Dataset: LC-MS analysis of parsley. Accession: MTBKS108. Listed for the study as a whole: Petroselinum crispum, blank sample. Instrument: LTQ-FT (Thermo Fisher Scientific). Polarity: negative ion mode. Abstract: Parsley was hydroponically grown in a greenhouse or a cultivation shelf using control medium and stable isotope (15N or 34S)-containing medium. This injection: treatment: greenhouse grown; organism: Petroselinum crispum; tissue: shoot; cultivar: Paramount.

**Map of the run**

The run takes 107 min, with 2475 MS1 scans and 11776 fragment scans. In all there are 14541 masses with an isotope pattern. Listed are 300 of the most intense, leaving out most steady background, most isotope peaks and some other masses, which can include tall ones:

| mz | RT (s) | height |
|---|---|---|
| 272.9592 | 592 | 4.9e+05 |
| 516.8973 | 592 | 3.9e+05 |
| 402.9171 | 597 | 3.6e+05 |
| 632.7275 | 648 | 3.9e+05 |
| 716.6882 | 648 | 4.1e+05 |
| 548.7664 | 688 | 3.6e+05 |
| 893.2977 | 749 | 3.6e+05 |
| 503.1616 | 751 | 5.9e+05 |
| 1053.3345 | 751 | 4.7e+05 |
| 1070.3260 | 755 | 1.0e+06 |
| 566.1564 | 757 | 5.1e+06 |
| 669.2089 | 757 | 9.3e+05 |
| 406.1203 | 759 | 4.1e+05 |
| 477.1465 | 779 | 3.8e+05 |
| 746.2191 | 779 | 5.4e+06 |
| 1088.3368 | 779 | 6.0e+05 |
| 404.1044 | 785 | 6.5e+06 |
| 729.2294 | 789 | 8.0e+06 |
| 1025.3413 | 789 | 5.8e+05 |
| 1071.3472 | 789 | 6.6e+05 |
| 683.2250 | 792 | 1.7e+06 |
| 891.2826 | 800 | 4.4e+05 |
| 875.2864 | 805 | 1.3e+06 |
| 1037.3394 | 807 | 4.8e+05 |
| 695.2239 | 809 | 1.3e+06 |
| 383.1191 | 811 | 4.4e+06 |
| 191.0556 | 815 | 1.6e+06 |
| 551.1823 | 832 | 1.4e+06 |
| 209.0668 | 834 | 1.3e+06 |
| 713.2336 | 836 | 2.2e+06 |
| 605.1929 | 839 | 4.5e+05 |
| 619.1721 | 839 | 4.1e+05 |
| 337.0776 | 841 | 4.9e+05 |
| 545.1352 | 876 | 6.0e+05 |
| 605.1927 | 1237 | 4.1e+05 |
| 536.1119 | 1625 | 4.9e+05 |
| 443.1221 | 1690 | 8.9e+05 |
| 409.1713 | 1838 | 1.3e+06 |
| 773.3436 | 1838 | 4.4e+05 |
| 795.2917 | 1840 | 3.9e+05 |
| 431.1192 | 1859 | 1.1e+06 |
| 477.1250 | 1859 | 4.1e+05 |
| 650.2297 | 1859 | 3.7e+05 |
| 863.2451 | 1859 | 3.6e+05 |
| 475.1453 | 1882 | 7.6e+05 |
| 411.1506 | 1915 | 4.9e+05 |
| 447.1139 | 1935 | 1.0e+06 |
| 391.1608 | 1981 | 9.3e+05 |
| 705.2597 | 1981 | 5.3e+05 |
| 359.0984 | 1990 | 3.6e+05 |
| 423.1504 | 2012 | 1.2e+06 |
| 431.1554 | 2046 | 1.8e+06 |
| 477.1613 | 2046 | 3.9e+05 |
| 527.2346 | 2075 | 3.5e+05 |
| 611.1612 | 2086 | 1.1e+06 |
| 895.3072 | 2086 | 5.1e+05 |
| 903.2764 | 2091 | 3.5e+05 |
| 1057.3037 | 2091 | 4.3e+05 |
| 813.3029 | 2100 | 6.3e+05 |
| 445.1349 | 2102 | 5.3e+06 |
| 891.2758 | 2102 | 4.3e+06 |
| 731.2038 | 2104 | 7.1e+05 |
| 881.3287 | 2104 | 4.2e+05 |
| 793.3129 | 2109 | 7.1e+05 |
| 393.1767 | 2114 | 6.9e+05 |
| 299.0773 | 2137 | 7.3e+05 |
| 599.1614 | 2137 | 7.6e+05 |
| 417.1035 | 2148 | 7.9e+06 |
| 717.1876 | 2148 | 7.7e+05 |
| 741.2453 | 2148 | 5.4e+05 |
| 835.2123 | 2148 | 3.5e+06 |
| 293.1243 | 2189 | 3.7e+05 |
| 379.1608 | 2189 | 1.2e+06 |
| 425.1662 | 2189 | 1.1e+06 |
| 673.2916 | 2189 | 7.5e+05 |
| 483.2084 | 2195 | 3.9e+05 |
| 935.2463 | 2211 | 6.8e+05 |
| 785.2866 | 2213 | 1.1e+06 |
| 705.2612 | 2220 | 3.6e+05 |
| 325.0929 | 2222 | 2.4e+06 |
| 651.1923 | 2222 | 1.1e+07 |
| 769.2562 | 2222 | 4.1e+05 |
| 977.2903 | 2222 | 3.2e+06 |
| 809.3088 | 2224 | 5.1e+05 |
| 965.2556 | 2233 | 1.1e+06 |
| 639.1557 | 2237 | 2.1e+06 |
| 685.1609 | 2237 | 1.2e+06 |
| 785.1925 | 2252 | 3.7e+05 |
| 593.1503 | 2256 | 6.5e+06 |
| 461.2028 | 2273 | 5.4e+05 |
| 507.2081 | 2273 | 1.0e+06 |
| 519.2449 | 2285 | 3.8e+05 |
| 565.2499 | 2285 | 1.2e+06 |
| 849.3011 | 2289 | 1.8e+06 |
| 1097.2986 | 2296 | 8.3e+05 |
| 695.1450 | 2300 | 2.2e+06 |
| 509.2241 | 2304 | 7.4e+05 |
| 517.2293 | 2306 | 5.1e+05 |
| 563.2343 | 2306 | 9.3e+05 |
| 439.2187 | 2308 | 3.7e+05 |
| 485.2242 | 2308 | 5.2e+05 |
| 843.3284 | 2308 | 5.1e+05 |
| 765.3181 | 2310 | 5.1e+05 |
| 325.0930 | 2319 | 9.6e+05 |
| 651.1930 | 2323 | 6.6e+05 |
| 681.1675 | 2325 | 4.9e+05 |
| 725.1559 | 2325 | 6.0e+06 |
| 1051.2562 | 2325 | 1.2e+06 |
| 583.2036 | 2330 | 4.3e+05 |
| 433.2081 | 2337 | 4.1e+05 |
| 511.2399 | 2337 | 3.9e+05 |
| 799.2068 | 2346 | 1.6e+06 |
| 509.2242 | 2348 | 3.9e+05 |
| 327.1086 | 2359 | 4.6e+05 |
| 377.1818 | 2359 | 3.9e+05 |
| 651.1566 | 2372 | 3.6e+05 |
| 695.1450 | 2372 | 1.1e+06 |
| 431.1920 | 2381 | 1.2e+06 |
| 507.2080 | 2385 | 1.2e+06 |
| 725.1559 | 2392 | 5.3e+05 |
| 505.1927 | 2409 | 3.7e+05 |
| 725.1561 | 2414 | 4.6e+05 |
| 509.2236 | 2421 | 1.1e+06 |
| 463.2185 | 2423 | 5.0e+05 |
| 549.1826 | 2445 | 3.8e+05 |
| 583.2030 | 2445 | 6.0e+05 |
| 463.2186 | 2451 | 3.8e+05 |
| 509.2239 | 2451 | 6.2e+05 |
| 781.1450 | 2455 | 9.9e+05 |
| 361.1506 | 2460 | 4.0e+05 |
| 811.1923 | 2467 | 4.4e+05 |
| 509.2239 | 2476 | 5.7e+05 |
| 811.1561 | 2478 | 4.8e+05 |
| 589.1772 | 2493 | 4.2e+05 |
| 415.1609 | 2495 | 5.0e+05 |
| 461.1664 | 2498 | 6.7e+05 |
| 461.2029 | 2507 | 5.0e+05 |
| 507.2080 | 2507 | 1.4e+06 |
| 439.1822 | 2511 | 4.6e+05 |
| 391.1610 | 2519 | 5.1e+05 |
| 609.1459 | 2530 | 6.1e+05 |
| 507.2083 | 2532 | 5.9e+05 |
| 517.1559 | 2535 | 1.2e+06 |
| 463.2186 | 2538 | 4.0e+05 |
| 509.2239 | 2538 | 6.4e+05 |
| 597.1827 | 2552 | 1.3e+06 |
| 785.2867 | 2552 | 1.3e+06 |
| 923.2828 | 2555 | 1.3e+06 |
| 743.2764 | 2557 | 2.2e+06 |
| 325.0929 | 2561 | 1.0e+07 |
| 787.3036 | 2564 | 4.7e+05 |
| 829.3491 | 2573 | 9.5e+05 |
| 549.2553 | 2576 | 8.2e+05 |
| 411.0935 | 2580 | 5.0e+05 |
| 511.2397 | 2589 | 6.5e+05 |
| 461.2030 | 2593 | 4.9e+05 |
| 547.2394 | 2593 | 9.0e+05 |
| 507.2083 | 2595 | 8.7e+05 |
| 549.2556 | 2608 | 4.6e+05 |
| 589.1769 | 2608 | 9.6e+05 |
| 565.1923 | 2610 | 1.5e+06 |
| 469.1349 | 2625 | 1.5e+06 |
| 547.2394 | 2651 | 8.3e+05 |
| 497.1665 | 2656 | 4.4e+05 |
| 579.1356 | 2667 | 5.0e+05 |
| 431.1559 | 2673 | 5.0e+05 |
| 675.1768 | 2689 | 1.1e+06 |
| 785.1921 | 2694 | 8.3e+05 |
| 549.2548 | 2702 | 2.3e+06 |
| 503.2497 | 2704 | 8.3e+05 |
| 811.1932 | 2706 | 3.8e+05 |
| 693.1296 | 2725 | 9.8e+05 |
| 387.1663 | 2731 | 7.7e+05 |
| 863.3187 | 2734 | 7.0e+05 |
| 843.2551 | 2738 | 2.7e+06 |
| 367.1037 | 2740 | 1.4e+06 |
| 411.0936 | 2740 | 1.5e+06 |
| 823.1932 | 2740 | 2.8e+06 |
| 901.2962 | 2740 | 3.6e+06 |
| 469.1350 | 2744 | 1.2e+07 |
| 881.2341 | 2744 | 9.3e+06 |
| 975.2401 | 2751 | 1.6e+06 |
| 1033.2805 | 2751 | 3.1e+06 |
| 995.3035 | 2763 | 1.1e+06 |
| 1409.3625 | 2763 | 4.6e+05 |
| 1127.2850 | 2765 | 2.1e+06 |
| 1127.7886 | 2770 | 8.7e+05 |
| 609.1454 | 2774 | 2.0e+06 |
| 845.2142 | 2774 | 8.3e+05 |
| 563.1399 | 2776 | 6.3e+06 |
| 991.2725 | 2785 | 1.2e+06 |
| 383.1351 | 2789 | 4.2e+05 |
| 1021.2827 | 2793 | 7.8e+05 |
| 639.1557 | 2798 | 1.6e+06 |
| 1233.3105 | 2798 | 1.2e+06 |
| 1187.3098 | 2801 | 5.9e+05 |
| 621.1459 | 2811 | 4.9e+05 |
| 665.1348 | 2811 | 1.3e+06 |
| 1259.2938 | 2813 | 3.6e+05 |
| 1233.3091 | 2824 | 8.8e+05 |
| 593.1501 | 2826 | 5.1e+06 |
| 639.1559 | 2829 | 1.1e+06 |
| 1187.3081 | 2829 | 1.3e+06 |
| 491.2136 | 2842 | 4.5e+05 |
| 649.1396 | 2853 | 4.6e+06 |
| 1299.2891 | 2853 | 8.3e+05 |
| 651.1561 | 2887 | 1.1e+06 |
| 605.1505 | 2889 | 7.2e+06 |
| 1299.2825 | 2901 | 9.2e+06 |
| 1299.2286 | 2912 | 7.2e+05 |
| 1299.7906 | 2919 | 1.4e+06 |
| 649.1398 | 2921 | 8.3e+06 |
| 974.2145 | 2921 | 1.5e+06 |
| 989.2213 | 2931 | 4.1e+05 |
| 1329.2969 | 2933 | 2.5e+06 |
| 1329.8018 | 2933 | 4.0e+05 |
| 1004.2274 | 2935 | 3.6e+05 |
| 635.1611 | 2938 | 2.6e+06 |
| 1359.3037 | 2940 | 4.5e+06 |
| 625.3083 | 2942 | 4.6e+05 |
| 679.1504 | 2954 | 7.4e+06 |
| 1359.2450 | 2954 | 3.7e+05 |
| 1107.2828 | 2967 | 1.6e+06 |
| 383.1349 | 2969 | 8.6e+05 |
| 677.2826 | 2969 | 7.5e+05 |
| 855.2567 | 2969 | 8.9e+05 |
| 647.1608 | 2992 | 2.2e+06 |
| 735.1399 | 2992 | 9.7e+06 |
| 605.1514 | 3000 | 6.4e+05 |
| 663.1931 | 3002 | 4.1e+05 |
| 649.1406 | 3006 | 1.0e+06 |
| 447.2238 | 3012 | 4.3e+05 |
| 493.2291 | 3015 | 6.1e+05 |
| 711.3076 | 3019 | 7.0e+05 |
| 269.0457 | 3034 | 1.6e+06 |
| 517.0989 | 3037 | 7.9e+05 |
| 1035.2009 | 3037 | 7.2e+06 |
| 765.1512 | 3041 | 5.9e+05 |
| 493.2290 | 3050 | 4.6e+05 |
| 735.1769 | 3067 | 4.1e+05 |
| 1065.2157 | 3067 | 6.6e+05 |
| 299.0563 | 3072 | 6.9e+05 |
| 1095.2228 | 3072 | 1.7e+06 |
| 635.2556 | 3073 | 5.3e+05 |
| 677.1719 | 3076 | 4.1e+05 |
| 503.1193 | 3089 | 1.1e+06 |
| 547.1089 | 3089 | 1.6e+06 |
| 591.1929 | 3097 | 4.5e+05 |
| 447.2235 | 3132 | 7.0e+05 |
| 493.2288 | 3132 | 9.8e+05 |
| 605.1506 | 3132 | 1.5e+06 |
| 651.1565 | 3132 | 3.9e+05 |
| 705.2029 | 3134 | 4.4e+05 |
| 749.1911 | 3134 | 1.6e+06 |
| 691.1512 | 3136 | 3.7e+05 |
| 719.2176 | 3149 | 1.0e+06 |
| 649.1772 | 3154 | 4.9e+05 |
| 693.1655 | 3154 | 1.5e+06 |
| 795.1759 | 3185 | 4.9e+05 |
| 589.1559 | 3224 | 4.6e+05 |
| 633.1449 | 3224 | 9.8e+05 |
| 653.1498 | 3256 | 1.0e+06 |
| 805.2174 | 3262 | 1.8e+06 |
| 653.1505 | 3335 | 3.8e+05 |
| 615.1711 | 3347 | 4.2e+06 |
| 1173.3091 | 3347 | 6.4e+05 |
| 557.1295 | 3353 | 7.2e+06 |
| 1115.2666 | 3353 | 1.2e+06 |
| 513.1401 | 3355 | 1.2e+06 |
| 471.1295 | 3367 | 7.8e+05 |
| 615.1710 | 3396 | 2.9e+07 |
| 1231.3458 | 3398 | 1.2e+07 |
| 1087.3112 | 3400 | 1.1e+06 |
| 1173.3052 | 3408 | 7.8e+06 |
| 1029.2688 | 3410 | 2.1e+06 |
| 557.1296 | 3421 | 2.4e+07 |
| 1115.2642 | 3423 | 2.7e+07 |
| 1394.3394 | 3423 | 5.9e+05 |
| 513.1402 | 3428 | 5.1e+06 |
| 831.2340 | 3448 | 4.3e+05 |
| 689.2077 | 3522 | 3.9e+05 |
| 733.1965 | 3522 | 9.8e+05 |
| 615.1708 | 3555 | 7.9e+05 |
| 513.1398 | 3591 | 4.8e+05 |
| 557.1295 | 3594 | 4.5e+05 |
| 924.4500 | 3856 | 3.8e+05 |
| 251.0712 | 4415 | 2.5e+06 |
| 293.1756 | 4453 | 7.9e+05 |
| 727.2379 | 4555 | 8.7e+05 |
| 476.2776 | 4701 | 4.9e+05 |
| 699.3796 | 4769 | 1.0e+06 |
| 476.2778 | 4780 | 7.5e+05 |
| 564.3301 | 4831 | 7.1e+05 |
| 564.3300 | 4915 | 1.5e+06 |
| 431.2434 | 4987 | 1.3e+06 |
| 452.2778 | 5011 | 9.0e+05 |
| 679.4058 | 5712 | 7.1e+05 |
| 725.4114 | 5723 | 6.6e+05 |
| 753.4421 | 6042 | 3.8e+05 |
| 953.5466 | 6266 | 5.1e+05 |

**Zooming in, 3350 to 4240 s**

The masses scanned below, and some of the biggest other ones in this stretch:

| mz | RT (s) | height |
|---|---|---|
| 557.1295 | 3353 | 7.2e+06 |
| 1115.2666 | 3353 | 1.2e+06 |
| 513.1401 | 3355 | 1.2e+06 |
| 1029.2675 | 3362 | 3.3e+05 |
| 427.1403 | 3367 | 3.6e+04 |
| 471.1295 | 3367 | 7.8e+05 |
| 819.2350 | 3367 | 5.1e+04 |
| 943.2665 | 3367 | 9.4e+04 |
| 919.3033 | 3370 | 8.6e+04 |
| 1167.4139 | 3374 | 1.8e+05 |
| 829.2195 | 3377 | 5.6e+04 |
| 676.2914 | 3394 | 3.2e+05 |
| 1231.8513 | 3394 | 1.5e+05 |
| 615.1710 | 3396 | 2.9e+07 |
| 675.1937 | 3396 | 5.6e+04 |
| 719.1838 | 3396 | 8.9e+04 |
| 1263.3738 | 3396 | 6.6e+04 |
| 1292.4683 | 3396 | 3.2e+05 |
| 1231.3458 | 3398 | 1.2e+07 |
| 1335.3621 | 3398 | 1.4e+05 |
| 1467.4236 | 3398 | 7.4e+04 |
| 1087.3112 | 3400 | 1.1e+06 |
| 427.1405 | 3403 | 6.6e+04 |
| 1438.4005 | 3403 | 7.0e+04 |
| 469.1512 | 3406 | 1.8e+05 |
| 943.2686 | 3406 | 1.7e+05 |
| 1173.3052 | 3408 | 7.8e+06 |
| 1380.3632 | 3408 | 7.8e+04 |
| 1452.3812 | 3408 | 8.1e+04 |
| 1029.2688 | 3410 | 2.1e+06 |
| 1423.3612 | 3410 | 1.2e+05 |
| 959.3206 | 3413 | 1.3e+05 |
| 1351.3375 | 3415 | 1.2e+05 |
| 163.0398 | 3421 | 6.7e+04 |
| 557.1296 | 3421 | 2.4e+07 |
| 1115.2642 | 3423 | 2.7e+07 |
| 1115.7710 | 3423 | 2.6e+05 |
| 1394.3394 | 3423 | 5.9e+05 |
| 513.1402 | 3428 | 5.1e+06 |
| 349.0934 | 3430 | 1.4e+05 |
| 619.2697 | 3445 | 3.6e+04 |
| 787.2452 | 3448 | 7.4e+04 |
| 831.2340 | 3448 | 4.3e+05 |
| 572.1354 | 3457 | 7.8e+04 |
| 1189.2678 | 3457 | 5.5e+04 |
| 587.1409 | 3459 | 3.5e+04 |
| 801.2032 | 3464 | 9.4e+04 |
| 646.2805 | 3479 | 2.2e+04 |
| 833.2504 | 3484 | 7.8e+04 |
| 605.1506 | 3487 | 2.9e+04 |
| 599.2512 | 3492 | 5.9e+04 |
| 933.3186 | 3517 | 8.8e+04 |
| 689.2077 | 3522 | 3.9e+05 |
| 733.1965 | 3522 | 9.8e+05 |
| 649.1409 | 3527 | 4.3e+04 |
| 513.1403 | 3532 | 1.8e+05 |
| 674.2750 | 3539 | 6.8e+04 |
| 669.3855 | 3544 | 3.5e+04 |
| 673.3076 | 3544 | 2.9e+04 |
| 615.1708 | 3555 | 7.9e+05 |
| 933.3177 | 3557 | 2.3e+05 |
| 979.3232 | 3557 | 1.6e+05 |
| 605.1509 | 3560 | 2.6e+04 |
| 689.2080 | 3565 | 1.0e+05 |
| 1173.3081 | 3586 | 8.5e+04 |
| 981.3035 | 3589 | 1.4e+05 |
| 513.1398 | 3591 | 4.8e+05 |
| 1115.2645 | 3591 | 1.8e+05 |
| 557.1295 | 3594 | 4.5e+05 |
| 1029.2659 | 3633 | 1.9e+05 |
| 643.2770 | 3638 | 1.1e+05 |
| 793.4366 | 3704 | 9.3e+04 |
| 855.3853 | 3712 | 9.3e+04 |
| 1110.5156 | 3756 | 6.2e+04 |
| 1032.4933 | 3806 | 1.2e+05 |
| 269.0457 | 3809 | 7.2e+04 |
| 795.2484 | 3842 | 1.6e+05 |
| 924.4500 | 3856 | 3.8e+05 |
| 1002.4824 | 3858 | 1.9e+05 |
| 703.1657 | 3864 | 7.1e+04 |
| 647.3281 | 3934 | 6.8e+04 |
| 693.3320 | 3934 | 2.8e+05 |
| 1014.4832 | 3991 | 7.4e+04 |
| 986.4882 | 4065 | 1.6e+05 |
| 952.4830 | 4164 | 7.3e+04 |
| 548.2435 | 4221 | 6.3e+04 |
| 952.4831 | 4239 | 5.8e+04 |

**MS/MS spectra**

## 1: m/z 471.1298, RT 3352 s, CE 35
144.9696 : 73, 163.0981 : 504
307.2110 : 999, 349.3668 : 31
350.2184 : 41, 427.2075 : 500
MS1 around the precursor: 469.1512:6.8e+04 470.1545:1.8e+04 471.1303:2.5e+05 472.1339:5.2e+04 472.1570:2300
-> Ion formula C24H23O10-; adduct and structure open. A better scan would help confirm this. Some main peaks are unassigned, so the spectrum may be mixed.

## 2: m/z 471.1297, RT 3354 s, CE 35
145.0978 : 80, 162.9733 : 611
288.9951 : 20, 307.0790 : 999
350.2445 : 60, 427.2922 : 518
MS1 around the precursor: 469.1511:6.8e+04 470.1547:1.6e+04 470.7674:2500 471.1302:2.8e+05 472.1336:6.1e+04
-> Ion formula C24H23O10-; adduct and structure open. A better scan would help confirm this. Some main peaks are unassigned, so the spectrum may be mixed.

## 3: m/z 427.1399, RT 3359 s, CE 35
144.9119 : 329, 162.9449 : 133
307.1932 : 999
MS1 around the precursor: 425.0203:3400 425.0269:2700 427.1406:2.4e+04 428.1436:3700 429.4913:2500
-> Ion formula C23H23O8-; adduct and structure open. A better scan would help confirm this. Some main peaks are unassigned, so the spectrum may be mixed.

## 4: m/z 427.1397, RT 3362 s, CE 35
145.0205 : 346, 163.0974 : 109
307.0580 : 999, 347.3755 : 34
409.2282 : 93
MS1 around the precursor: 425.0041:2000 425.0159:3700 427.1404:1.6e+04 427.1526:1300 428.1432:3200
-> Ion formula C23H23O8-; adduct and structure open. A better scan would help confirm this. Some main peaks are unassigned, so the spectrum may be mixed.

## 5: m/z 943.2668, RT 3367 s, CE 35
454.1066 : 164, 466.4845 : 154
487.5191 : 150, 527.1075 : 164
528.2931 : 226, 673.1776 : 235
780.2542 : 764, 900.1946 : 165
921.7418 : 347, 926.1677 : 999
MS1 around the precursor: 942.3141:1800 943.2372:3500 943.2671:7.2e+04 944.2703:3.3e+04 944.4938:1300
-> Tentative composition C48H47O20-. A better scan would help confirm this. Some main peaks are unassigned, so the spectrum may be mixed.

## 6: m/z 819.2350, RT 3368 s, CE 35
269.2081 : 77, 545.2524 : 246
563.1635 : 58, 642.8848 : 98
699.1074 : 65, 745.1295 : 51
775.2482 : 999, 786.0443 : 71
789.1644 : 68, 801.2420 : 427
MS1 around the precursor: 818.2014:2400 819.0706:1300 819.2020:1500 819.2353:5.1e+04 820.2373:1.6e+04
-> Tentative composition C38H43O20-. (p = 0.54).
Fragment ions:
- 545.2524: C33H37O7-
- 563.1635: C23H31O16-
- 775.2482: C37H43O18- loss of CO2

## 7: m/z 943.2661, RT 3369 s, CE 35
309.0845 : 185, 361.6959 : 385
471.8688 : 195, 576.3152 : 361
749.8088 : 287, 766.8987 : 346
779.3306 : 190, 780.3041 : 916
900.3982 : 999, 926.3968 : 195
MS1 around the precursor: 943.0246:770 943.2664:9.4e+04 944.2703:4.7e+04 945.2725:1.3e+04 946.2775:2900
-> Tentative composition C48H47O20-. A better scan would help confirm this. Some main peaks are unassigned, so the spectrum may be mixed.

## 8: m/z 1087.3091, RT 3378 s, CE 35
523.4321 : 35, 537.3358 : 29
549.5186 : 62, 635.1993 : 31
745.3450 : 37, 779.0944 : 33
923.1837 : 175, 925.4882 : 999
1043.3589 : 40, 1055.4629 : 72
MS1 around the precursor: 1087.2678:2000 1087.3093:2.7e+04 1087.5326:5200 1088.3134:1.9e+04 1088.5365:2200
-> Tentative composition C54H55O24-. A better scan would help confirm this. Some main peaks are unassigned, so the spectrum may be mixed.

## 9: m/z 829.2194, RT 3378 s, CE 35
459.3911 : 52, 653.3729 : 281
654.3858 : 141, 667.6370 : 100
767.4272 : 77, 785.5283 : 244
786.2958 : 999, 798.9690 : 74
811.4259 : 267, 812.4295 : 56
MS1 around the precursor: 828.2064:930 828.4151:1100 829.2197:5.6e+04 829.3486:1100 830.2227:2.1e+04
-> Tentative composition C39H41O20-. Some main peaks are unassigned, so the spectrum may be mixed.

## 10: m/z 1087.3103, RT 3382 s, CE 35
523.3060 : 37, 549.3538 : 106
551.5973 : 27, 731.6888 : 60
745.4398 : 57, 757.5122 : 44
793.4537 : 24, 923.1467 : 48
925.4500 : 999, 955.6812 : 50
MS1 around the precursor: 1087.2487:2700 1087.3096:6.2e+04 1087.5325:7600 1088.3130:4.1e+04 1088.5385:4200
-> Tentative composition C54H55O24-. A better scan would help confirm this. Some main peaks are unassigned, so the spectrum may be mixed.

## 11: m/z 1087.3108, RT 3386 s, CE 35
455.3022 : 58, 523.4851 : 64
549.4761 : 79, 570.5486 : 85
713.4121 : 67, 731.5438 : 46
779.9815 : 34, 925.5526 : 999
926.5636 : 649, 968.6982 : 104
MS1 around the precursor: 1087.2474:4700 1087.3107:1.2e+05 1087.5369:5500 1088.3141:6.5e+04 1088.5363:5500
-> Tentative composition C54H55O24-. A better scan would help confirm this. Some main peaks are unassigned, so the spectrum may be mixed.

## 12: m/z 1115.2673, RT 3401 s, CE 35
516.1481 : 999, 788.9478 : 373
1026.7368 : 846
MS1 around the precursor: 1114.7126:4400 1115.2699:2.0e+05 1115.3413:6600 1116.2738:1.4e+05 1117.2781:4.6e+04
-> Tentative composition C54H51O26-. (p = 0.64).
Fragment ions:
- 516.1481: C22H28O14-•

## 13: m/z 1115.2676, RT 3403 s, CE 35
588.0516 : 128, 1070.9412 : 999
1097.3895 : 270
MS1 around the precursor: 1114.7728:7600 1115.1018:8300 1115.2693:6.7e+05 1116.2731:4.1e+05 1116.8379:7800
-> Tentative composition C54H51O26-. Some main peaks are unassigned, so the spectrum may be mixed.

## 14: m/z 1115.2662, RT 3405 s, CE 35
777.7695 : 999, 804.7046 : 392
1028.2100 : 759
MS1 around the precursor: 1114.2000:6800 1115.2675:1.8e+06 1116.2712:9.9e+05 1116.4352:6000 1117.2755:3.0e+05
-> Tentative composition C54H51O26-. A better scan would help confirm this. Some main peaks are unassigned, so the spectrum may be mixed.

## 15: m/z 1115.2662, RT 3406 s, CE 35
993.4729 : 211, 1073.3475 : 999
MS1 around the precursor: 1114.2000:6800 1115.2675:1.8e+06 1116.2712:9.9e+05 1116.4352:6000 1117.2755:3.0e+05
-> Tentative composition C54H51O26-. A better scan would help confirm this. Some main peaks are unassigned, so the spectrum may be mixed.

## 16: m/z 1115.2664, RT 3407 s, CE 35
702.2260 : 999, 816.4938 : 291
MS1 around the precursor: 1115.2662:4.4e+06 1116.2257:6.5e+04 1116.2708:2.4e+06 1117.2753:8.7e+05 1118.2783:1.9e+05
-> Tentative composition C54H51O26-. A better scan would help confirm this. (p = 0.83).
Fragment ions:
- 702.2260: C45H34O8-•

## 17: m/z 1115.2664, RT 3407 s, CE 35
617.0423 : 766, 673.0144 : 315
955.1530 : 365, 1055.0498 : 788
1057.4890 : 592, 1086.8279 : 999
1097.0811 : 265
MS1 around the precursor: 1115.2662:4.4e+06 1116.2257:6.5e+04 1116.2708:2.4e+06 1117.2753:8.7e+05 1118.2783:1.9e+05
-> Tentative composition C54H51O26-. A better scan would help confirm this. Some main peaks are unassigned, so the spectrum may be mixed.

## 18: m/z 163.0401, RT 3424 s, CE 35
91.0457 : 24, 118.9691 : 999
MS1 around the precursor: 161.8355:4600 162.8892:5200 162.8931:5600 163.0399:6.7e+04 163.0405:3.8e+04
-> Tentative composition C9H7O3-. A better scan would help confirm this. Some main peaks are unassigned, so the spectrum may be mixed.

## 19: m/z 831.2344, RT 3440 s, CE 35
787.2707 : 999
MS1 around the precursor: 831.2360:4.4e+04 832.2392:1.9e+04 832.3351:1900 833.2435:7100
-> Tentative composition C39H43O20-. A better scan would help confirm this. Some main peaks are unassigned, so the spectrum may be mixed.

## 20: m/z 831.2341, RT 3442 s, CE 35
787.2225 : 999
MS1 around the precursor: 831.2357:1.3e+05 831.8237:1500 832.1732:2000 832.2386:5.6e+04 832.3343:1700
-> Tentative composition C39H43O20-. A better scan would help confirm this. Some main peaks are unassigned, so the spectrum may be mixed.

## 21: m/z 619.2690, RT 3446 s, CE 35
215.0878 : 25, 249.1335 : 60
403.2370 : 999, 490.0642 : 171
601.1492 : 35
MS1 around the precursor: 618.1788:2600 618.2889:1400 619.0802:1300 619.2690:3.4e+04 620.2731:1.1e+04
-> Unknown.

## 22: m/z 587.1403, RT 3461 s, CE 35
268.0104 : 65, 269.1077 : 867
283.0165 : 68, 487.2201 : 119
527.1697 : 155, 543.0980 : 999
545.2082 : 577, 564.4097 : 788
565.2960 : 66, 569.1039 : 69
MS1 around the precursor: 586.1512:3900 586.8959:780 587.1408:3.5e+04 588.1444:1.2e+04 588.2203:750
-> Tentative composition C28H27O14-. Another ion of the same compound would help confirm this. Some main peaks are unassigned, so the spectrum may be mixed.

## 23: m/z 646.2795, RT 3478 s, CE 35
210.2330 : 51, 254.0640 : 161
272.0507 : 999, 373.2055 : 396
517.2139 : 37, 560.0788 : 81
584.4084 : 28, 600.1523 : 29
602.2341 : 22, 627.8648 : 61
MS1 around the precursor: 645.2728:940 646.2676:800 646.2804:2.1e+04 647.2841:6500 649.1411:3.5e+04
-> Candidate ion formulas, none certain: C32H44N3O9S-, score 0.12.

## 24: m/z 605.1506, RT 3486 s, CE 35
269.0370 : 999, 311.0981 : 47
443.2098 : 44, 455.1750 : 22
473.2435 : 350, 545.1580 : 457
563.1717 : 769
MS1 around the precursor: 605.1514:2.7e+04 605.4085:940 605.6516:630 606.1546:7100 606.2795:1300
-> Tentative composition C28H29O15-. A better scan would help confirm this. Some main peaks are unassigned, so the spectrum may be mixed.

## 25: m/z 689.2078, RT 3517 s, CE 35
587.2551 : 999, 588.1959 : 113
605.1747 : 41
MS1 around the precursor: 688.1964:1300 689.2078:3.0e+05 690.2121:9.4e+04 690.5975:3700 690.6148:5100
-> Tentative composition C33H37O16-. A better scan would help confirm this. Some main peaks are unassigned, so the spectrum may be mixed.

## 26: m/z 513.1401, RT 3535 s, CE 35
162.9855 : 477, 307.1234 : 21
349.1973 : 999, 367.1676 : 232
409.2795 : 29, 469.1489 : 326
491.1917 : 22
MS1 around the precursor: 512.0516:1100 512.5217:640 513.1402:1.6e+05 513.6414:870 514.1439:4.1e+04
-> Ion formula C26H25O11-; adduct and structure open. A better scan would help confirm this. Some main peaks are unassigned, so the spectrum may be mixed.

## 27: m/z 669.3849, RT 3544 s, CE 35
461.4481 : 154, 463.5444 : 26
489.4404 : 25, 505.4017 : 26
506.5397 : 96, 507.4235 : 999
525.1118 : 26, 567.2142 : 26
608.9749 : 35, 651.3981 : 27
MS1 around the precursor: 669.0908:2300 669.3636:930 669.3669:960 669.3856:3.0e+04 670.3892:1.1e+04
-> Tentative composition C35H57O12-. A better scan would help confirm this. Some main peaks are unassigned, so the spectrum may be mixed.

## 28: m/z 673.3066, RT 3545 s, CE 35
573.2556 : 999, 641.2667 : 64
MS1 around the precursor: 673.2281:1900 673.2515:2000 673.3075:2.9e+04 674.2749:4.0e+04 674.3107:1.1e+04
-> Candidate ion formulas, none certain: C37H45N4O6S-, score 0.08.

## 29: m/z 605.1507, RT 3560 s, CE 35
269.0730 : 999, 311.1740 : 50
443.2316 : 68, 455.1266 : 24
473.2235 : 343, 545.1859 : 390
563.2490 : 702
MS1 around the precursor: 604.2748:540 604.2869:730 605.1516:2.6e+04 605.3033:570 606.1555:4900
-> Ion formula C28H29O15-; adduct and structure open. A better scan would help confirm this. Some main peaks are unassigned, so the spectrum may be mixed.

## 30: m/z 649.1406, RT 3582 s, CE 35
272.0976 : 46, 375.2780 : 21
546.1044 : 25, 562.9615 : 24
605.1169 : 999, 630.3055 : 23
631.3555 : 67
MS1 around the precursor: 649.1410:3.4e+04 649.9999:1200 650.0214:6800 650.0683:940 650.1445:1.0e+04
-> Tentative composition C29H29O17-. A better scan would help confirm this. (p = 0.83).
Fragment ions:
- 605.1169: C27H25O16- loss of C2H4O

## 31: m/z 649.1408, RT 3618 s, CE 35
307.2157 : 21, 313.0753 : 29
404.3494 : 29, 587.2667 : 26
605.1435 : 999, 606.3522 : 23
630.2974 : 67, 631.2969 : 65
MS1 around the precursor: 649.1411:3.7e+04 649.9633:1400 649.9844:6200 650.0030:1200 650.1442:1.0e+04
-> Candidate ion formulas, none certain: C21H35N2O17P2-, score 0.24.

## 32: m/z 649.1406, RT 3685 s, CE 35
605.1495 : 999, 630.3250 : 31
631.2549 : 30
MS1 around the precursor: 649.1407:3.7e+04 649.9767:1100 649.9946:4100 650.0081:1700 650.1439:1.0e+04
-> Mass differences fit CO2 to 605.1495. Candidate ion formulas, none certain: C29H29O17-, score 0.72.

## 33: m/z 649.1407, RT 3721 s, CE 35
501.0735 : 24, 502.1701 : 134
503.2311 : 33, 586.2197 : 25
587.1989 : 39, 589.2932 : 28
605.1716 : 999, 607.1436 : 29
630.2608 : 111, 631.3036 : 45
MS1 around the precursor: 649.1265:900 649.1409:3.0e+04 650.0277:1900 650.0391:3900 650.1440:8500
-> Candidate ion formulas, none certain: C37H24F3N2O4S-, score 0.18.

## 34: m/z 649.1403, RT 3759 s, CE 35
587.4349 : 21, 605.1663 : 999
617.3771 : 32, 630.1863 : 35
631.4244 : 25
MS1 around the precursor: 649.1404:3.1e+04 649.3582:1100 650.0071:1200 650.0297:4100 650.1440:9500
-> Candidate ion formulas, none certain: C40H23F2N2O3S-, score 0.15.

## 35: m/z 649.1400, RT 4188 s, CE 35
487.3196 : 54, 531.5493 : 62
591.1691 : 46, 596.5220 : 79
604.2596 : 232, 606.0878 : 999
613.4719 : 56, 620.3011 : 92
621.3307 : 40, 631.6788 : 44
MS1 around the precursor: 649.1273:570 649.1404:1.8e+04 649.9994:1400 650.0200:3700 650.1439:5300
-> Candidate ion formulas, none certain: C29H29O17-, score 0.38.

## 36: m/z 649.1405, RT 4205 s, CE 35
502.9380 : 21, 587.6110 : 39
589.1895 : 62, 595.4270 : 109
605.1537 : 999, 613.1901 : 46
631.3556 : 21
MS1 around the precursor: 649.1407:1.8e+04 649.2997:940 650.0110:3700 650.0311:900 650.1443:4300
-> Candidate ion formulas, none certain: C29H29O17-, score 0.44.

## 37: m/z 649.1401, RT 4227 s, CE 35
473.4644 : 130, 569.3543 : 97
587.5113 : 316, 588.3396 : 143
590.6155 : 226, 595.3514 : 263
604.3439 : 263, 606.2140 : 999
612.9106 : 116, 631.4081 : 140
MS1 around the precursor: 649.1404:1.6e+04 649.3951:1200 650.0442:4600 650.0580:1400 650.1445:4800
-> Tentative composition C29H29O17-. Some main peaks are unassigned, so the spectrum may be mixed.

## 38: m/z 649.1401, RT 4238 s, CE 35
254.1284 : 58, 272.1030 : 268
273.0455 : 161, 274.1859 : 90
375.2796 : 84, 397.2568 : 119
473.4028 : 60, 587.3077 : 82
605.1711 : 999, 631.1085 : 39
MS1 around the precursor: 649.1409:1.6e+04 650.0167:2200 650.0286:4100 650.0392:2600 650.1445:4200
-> Candidate ion formulas, none certain: C37H24F3N2O4S-, score 0.23.

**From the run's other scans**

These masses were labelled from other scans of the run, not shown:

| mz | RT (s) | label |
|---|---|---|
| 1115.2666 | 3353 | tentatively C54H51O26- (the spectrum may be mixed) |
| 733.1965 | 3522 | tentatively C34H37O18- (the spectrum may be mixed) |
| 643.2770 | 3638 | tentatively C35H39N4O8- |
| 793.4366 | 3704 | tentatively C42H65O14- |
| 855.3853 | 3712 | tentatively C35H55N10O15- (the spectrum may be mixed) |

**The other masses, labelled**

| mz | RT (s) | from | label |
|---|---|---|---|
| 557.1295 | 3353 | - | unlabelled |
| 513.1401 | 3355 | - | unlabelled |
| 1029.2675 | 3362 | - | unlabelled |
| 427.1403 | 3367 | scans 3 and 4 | probably C23H23O8- (the spectrum may be mixed) |
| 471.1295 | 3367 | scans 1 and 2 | probably C24H23O10- (the spectrum may be mixed) |
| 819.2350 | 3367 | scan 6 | tentatively C38H43O20- |
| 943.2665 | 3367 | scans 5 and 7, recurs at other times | tentatively C48H47O20- (the spectrum may be mixed) (perhaps background, or a peak's tail) |
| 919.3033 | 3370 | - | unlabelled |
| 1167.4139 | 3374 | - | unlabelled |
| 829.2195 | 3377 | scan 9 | tentatively C39H41O20- (the spectrum may be mixed) |
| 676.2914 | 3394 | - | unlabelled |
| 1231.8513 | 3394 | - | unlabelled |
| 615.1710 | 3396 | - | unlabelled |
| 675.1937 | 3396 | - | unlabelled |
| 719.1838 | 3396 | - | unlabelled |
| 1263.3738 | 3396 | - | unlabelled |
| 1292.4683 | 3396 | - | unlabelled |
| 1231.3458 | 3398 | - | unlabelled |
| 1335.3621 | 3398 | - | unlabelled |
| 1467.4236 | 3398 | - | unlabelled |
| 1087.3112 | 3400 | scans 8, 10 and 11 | tentatively C54H55O24- (the spectrum may be mixed) |
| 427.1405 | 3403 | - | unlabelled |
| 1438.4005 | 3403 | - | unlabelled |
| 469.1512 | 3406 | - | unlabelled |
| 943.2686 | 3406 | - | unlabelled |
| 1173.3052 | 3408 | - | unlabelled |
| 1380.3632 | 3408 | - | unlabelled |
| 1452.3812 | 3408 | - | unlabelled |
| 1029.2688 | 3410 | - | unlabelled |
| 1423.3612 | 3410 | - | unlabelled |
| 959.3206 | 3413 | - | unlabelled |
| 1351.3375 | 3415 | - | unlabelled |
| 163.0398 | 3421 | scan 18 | tentatively C9H7O3- (the spectrum may be mixed) |
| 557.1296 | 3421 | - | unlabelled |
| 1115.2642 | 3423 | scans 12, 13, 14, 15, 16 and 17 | tentatively C54H51O26- |
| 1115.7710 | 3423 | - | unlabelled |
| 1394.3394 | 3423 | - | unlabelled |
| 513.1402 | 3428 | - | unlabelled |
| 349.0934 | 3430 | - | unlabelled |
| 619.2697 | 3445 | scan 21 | unlabelled |
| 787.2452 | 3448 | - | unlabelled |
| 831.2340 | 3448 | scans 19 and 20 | tentatively C39H43O20- (the spectrum may be mixed) |
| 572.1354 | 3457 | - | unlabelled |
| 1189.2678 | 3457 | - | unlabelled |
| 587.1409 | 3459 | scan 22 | tentatively C28H27O14- (the spectrum may be mixed) |
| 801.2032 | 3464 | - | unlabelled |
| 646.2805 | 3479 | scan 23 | unlabelled |
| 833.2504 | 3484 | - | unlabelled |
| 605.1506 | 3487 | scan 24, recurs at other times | tentatively C28H29O15- (the spectrum may be mixed) (perhaps background, or a peak's tail) |
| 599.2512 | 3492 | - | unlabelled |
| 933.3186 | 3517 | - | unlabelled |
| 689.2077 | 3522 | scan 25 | tentatively C33H37O16- (the spectrum may be mixed) |
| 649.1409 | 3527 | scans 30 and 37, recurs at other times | tentatively C29H29O17- (perhaps background, or a peak's tail) |
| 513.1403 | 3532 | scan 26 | probably C26H25O11- (the spectrum may be mixed) |
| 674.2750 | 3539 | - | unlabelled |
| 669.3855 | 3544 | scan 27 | tentatively C35H57O12- (the spectrum may be mixed) |
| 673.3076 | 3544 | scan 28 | unlabelled |
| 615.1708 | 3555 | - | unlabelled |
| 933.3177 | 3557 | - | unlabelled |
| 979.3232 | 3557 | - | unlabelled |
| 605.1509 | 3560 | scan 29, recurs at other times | probably C28H29O15- (the spectrum may be mixed) (perhaps background, or a peak's tail) |
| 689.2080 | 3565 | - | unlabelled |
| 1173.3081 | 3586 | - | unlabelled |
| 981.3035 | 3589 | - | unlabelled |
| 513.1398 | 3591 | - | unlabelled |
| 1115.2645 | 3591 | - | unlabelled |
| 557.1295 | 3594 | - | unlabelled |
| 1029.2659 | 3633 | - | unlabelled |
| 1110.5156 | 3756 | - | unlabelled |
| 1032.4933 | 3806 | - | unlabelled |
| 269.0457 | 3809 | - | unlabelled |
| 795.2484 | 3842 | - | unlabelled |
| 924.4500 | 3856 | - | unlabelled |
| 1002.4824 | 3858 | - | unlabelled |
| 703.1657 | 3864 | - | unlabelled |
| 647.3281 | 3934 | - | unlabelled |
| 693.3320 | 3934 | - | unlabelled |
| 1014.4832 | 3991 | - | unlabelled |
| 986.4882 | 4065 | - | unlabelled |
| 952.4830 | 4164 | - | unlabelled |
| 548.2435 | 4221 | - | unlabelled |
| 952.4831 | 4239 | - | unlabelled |